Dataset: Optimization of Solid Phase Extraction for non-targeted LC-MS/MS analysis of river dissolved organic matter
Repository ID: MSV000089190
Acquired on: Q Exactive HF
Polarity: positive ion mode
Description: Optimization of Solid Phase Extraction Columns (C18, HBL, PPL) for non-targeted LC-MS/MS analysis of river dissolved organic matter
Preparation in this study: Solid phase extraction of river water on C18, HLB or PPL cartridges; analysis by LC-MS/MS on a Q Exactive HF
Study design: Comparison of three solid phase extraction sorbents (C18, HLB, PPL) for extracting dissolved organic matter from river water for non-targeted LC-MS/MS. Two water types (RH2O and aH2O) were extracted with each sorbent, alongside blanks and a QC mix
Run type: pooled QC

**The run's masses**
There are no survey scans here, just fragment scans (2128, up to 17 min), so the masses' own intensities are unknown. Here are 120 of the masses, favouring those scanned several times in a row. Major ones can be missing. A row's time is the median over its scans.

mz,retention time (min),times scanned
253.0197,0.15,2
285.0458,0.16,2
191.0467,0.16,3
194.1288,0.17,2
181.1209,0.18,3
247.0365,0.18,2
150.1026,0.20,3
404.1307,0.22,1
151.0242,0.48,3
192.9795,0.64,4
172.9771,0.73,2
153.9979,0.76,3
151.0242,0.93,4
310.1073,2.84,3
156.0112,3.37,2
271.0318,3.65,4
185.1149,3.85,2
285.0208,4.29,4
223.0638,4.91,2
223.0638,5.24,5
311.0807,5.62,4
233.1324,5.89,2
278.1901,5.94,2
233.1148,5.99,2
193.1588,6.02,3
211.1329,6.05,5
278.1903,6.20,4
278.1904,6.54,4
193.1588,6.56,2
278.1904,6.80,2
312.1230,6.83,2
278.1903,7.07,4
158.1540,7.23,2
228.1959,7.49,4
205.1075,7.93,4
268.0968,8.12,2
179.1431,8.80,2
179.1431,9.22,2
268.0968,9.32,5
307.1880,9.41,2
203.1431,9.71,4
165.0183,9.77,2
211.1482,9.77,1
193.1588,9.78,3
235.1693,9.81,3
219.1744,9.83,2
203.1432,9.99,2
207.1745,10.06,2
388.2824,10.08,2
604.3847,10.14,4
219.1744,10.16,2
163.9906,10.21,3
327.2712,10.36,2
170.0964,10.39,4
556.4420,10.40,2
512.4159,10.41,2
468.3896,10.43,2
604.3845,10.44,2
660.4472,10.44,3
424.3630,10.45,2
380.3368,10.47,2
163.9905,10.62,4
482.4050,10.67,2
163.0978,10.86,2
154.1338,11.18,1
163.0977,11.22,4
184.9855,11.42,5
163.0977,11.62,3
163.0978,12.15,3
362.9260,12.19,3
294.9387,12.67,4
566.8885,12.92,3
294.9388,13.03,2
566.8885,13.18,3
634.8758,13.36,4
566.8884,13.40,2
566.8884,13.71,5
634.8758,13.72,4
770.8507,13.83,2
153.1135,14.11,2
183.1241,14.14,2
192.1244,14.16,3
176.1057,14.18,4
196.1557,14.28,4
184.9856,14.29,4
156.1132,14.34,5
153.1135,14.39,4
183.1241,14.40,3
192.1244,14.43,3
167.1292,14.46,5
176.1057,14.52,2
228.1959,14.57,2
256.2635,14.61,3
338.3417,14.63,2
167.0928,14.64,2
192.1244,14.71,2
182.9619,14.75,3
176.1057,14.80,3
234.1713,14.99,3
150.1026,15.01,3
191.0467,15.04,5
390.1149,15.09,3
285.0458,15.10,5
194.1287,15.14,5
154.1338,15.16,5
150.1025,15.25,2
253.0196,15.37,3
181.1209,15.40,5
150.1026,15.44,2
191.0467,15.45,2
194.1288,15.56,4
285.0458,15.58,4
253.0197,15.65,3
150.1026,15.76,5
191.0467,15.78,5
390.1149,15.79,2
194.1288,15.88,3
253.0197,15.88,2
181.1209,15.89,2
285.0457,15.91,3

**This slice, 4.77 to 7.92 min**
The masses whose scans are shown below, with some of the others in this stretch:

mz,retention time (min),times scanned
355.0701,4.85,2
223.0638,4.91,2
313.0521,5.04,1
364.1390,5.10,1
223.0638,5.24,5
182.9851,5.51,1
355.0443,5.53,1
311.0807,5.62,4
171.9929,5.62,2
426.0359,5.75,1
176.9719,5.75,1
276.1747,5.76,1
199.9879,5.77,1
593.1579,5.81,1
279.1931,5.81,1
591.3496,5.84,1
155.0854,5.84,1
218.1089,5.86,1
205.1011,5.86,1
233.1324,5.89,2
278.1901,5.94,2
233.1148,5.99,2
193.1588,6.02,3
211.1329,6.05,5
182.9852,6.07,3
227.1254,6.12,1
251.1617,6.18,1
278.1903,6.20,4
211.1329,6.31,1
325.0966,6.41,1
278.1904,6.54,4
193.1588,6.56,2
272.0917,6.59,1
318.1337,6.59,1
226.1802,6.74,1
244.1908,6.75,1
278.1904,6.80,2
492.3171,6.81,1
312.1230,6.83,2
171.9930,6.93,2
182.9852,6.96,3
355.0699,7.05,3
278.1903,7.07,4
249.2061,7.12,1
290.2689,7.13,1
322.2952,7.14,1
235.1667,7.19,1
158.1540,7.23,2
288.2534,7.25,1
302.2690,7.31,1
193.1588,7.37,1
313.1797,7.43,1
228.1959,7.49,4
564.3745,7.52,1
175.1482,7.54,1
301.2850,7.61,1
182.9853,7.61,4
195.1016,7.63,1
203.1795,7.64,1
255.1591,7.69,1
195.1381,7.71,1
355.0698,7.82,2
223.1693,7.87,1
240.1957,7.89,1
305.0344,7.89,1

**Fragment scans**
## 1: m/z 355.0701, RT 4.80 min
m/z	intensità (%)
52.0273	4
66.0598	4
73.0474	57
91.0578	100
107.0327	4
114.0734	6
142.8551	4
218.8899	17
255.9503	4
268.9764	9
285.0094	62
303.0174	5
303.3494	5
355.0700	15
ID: Likely siloxane background ion.

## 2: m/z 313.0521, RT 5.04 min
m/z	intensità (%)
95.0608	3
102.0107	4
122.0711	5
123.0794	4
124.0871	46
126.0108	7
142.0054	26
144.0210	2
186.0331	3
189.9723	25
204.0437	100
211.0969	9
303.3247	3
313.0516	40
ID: Composition C12H14ClN4O2S+; not identified further.

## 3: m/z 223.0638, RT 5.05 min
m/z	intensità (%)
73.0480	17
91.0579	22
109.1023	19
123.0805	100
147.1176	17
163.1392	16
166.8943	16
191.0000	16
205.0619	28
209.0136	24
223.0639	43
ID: No annotation.

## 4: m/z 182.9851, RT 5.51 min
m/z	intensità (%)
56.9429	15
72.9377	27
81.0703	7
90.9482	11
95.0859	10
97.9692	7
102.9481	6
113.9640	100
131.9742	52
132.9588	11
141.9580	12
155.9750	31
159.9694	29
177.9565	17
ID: Likely inorganic or metal-containing ion.

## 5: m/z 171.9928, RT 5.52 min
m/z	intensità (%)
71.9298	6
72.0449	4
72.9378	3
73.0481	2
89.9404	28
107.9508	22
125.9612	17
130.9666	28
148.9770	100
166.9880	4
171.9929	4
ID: Likely inorganic or metal-containing ion.

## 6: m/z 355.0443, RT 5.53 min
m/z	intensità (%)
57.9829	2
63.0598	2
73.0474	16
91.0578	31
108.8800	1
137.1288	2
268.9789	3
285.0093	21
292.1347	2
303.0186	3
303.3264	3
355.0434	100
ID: Likely siloxane background ion.

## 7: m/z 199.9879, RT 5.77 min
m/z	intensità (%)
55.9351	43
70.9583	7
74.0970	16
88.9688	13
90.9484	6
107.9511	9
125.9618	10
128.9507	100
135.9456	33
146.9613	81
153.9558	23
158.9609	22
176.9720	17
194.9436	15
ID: Likely inorganic or metal-containing ion.

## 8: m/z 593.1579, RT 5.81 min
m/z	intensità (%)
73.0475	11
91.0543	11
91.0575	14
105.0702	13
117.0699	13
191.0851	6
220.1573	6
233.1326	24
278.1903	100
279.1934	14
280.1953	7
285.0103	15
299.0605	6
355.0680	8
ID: Unassigned.

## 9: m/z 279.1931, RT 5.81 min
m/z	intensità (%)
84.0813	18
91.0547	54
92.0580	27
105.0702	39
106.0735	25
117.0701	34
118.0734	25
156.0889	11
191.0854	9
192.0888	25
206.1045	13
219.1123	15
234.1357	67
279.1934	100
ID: Precursor loses C2H7N to 234.1357.

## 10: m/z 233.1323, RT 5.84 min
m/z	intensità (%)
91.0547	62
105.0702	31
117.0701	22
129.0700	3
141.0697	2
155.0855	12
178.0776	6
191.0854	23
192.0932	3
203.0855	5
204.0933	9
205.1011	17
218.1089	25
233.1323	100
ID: Composition C18H17+; not identified further.
Peak assignments: 91.0547 C7H7+ | 105.0702 C8H9+ | 117.0701 C9H9+ | 129.0700 C10H9+ | 155.0855 C12H11+ | 191.0854 C15H11+ | 203.0855 C16H11+ | 204.0933 C16H12+• | 205.1011 C16H13+ | 218.1089 C17H14+• | 233.1323 C18H17+ precursor

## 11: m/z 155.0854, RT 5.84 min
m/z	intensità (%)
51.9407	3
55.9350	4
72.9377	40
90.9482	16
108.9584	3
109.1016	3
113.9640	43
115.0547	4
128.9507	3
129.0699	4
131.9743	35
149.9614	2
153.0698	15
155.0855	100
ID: Composition C12H11+; not identified further. May be an in-source fragment. Much of the strong signal is not assigned to this ion.

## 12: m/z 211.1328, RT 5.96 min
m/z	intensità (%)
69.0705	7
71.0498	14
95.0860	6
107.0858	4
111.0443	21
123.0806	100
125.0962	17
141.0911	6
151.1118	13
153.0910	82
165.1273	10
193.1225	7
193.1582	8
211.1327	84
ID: Composition C12H19O3+; not identified further.
Peak assignments: 69.0705 C5H9+ | 71.0498 C4H7O+ | 95.0860 C7H11+ | 107.0858 C8H11+ | 111.0443 C6H7O2+ | 123.0806 C8H11O+ | 125.0962 C8H13O+ | 141.0911 C8H13O2+ | 151.1118 C10H15O+ | 153.0910 C9H13O2+ | 165.1273 C11H17O+ | 193.1225 C12H17O2+ | 211.1327 C12H19O3+ precursor

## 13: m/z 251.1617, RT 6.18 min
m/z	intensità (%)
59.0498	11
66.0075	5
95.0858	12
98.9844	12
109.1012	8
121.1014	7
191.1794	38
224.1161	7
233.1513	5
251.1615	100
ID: C13H24NaO3+; most likely C13H24O3 as [M+Na]+. No structure assigned.

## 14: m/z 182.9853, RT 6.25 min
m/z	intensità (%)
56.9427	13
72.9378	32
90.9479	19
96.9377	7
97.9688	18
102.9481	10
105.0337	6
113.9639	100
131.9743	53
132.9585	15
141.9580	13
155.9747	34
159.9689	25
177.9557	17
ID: Likely inorganic or metal-containing ion.

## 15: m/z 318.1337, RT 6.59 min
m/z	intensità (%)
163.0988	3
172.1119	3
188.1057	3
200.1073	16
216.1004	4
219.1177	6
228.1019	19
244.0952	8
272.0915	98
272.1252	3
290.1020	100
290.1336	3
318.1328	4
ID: C17H20NO5+; most likely C17H19NO5 as [M+H]+. No structure assigned.
Peak assignments: 200.1073 C13H14NO+ | 228.1019 C14H14NO2+ | 272.0915 C15H14NO4+ | 290.1020 C15H16NO5+ | 318.1328 C17H20NO5+ precursor

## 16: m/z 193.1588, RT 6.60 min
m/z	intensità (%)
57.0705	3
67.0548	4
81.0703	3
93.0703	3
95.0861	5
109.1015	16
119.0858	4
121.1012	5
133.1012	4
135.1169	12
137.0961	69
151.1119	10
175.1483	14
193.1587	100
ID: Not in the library, but it fragments like Cashmeran (CC1C(C)(C)C2=C(C(=O)CCC2)C1(C)C) offset by -14.0157 = -CH2. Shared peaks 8, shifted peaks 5. That gives C13H20O ([M+H]+). Suggests one CH2 fewer (demethylated form or lower homolog). The link is tentative.
Peak assignments: 67.0548 C5H7+ | 81.0703 C6H9+ | 93.0703 C7H9+ | 95.0861 C7H11+ | 109.1015 C8H13+ | 119.0858 C9H11+ | 121.1012 C9H13+ | 133.1012 C10H13+ | 135.1169 C10H15+ | 137.0961 C9H13O+ | 151.1119 C10H15O+ | 175.1483 C13H19+ | 193.1587 C13H21O+ precursor

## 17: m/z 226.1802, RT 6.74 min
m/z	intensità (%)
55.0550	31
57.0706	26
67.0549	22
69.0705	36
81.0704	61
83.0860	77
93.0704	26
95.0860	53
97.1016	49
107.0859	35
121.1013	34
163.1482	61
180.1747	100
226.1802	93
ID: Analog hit: FA 13:1;O2 | [M+H-H2O]+ | delta -0.9840 | +HN -O. 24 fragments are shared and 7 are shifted. That gives C13H24NO2+. Probably O replaced by NH (such as acid to amide); the site is not known. The scaffold is a hypothesis.
Peak assignments: 55.0550 C4H7+ | 57.0706 C4H9+ | 67.0549 C5H7+ | 69.0705 C5H9+ | 81.0704 C6H9+ | 83.0860 C6H11+ | 93.0704 C7H9+ | 95.0860 C7H11+ | 97.1016 C7H13+ | 107.0859 C8H11+ | 121.1013 C9H13+ | 163.1482 C12H19+ | 180.1747 C12H22N+ | 226.1802 C13H24NO2+ precursor

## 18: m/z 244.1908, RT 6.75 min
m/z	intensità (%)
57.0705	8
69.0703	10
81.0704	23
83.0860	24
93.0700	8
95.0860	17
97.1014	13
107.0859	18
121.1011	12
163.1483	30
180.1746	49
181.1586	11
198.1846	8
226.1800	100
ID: C13H26NO3+; most likely C13H25NO3 as [M+H]+. No structure assigned. Class: Fatty Acyls.
Candidates for C13H25NO3 [M+H]+, with the chance of each: 13-amino-13-oxotridecanoic acid, NC(=O)CCCCCCCCCCCC(=O)O (in silico), p=21% | none of these, p=79%
Peak assignments: 57.0705 C4H9+ | 69.0703 C5H9+ | 81.0704 C6H9+ | 83.0860 C6H11+ | 93.0700 C7H9+ | 95.0860 C7H11+ | 97.1014 C7H13+ | 107.0859 C8H11+ | 121.1011 C9H13+ | 163.1483 C12H19+ | 180.1746 C12H22N+ | 181.1586 C12H21O+ | 226.1800 C13H24NO2+

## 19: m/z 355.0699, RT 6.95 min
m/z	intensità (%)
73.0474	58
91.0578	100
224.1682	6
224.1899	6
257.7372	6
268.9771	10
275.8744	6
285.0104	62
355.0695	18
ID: Likely siloxane background ion.

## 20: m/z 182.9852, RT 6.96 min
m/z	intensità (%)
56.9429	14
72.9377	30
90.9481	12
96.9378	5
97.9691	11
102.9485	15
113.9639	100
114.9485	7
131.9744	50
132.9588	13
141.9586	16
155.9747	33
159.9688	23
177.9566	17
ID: Likely inorganic or metal-containing ion.

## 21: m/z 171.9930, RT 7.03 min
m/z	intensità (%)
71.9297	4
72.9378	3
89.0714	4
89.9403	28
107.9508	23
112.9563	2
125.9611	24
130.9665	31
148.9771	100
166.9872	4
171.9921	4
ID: Likely inorganic or metal-containing ion.

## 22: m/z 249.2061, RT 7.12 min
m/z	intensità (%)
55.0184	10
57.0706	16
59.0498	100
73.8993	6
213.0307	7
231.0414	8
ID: C13H29O4+; most likely C13H28O4 as [M+H]+. No structure assigned. Class: Organooxygen compounds.
Peak assignments: 55.0184 C3H3O+ | 57.0706 C4H9+ | 59.0498 C3H7O+

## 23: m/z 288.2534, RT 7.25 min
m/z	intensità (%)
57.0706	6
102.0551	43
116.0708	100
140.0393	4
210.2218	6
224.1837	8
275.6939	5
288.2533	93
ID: [M+H]+ of C16H33NO3; probably 2-(dodecylamino)-3-hydroxybutanoic acid, CCCCCCCCCCCCNC(C(=O)O)C(C)O or a near isomer.
Candidates for C16H33NO3 [M+H]+, with the chance of each: 2-(dodecylamino)-3-hydroxybutanoic acid, CCCCCCCCCCCCNC(C(=O)O)C(C)O, p=34% | 3-[2-hydroxydodecyl(methyl)amino]propanoic acid, CCCCCCCCCCC(O)CN(C)CCC(=O)O, p=6% | none of these, p=60%
Peak assignments: 57.0706 C4H9+ | 102.0551 C4H8NO2+ | 116.0708 C5H10NO2+ | 210.2218 C14H28N+ | 288.2533 C16H34NO3+ precursor

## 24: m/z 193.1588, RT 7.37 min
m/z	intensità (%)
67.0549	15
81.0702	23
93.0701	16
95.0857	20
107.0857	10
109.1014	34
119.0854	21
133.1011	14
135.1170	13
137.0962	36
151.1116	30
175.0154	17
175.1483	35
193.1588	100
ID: Composition C13H21O+; not identified further. May be an in-source fragment.
Peak assignments: 67.0549 C5H7+ | 81.0702 C6H9+ | 93.0701 C7H9+ | 95.0857 C7H11+ | 107.0857 C8H11+ | 109.1014 C8H13+ | 119.0854 C9H11+ | 133.1011 C10H13+ | 135.1170 C10H15+ | 137.0962 C9H13O+ | 151.1116 C10H15O+ | 175.1483 C13H19+ | 193.1588 C13H21O+ precursor

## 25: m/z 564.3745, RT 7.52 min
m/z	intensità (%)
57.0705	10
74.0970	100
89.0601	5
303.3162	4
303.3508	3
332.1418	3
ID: Ranked ion formulas (unconfirmed): C28H54NO10+ 0.47.

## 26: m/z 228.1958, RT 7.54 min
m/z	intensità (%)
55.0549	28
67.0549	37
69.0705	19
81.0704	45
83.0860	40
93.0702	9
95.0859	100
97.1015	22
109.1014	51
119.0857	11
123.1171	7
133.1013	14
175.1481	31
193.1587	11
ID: Composition C13H26NO2+; not identified further. Class: Fatty Acyls.
Peak assignments: 55.0549 C4H7+ | 67.0549 C5H7+ | 69.0705 C5H9+ | 81.0704 C6H9+ | 83.0860 C6H11+ | 93.0702 C7H9+ | 95.0859 C7H11+ | 97.1015 C7H13+ | 109.1014 C8H13+ | 119.0857 C9H11+ | 123.1171 C9H15+ | 133.1013 C10H13+ | 175.1481 C13H19+ | 193.1587 C13H21O+

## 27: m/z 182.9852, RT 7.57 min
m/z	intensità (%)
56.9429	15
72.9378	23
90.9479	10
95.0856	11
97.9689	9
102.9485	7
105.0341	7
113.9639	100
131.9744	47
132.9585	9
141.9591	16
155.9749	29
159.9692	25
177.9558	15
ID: Likely inorganic or metal-containing ion.

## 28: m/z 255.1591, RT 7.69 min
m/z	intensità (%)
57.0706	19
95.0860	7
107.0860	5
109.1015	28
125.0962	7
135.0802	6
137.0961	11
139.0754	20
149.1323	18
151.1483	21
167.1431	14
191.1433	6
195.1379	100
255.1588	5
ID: C14H23O4+; most likely C14H22O4 as [M+H]+. No structure assigned.
Peak assignments: 57.0706 C4H9+ | 95.0860 C7H11+ | 107.0860 C8H11+ | 109.1015 C8H13+ | 125.0962 C8H13O+ | 135.0802 C9H11O+ | 137.0961 C9H13O+ | 139.0754 C8H11O2+ | 149.1323 C11H17+ | 151.1483 C11H19+ | 167.1431 C11H19O+ | 191.1433 C13H19O+ | 195.1379 C12H19O2+ | 255.1588 C14H23O4+ precursor

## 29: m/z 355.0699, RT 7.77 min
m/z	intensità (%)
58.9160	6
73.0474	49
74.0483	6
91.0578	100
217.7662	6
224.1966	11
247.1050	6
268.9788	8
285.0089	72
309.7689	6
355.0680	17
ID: Likely siloxane background ion.

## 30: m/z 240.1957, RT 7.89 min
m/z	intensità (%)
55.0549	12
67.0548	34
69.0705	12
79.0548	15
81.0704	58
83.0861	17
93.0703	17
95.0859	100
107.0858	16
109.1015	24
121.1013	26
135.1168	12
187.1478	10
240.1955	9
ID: Composition C14H26NO2+; not identified further.
Peak assignments: 55.0549 C4H7+ | 67.0548 C5H7+ | 69.0705 C5H9+ | 79.0548 C6H7+ | 81.0704 C6H9+ | 83.0861 C6H11+ | 93.0703 C7H9+ | 95.0859 C7H11+ | 107.0858 C8H11+ | 109.1015 C8H13+ | 121.1013 C9H13+ | 135.1168 C10H15+ | 187.1478 C14H19+ | 240.1955 C14H26NO2+ precursor

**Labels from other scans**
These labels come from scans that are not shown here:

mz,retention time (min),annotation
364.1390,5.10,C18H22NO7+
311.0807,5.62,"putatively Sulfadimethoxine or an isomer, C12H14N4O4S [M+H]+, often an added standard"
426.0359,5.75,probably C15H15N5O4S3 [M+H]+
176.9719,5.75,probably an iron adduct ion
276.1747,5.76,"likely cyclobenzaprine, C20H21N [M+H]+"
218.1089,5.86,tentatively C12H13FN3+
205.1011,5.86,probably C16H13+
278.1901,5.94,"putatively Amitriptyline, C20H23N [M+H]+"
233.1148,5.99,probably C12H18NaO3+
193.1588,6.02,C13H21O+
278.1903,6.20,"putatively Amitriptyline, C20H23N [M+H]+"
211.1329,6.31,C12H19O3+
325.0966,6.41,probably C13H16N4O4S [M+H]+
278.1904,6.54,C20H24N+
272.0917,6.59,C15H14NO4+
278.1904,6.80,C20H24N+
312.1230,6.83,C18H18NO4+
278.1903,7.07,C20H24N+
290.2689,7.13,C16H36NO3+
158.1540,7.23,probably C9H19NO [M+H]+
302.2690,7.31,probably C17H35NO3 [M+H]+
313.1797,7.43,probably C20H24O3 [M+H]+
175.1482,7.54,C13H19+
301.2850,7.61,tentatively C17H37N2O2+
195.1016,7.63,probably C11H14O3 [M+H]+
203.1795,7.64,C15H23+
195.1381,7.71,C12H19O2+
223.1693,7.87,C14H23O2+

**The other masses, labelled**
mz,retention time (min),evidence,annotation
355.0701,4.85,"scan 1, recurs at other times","probably a siloxane background ion (perhaps background, or a peak's tail)"
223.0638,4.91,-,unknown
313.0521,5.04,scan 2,probably C12H14ClN4O2S+
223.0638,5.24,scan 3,unknown
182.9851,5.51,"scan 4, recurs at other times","probably an inorganic or metal-containing ion (perhaps background, or a peak's tail)"
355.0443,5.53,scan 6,probably a siloxane background ion
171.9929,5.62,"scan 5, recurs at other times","probably an inorganic or metal-containing ion (perhaps background, or a peak's tail)"
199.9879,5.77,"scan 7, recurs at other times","probably an inorganic or metal-containing ion (perhaps background, or a peak's tail)"
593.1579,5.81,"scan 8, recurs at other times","unknown (perhaps background, or a peak's tail)"
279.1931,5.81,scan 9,unknown
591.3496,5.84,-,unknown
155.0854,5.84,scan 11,probably C12H11+ (the spectrum may be mixed)
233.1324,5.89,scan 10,C18H17+
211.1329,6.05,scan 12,C12H19O3+
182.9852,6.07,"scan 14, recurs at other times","probably an inorganic or metal-containing ion (perhaps background, or a peak's tail)"
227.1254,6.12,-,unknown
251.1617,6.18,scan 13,probably C13H24O3 [M+Na]+
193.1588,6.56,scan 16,probably C13H20O [M+H]+
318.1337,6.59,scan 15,probably C17H19NO5 [M+H]+
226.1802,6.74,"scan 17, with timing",probably [M+H-H2O]+ of the molecule that gives 244.1908 (C13H25NO3)
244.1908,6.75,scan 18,probably C13H25NO3 [M+H]+
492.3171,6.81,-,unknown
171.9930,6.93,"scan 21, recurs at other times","probably an inorganic or metal-containing ion (perhaps background, or a peak's tail)"
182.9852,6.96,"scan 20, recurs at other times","probably an inorganic or metal-containing ion (perhaps background, or a peak's tail)"
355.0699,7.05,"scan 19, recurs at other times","probably a siloxane background ion (perhaps background, or a peak's tail)"
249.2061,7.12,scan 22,probably C13H28O4 [M+H]+
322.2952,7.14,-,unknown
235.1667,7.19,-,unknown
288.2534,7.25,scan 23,"likely 2-(dodecylamino)-3-hydroxybutanoic acid or an isomer, C16H33NO3 [M+H]+"
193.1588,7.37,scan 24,C13H21O+
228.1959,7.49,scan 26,C13H26NO2+
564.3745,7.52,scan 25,unknown
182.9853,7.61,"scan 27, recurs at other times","probably an inorganic or metal-containing ion (perhaps background, or a peak's tail)"
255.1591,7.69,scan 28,probably C14H22O4 [M+H]+
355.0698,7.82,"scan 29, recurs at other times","probably a siloxane background ion (perhaps background, or a peak's tail)"
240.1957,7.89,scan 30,C14H26NO2+
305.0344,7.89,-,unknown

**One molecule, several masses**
- At 6.75 min, 2 masses probably come from one molecule, C13H25NO3: 244.1908 [M+H]+ and 226.1802 [M+H-H2O]+.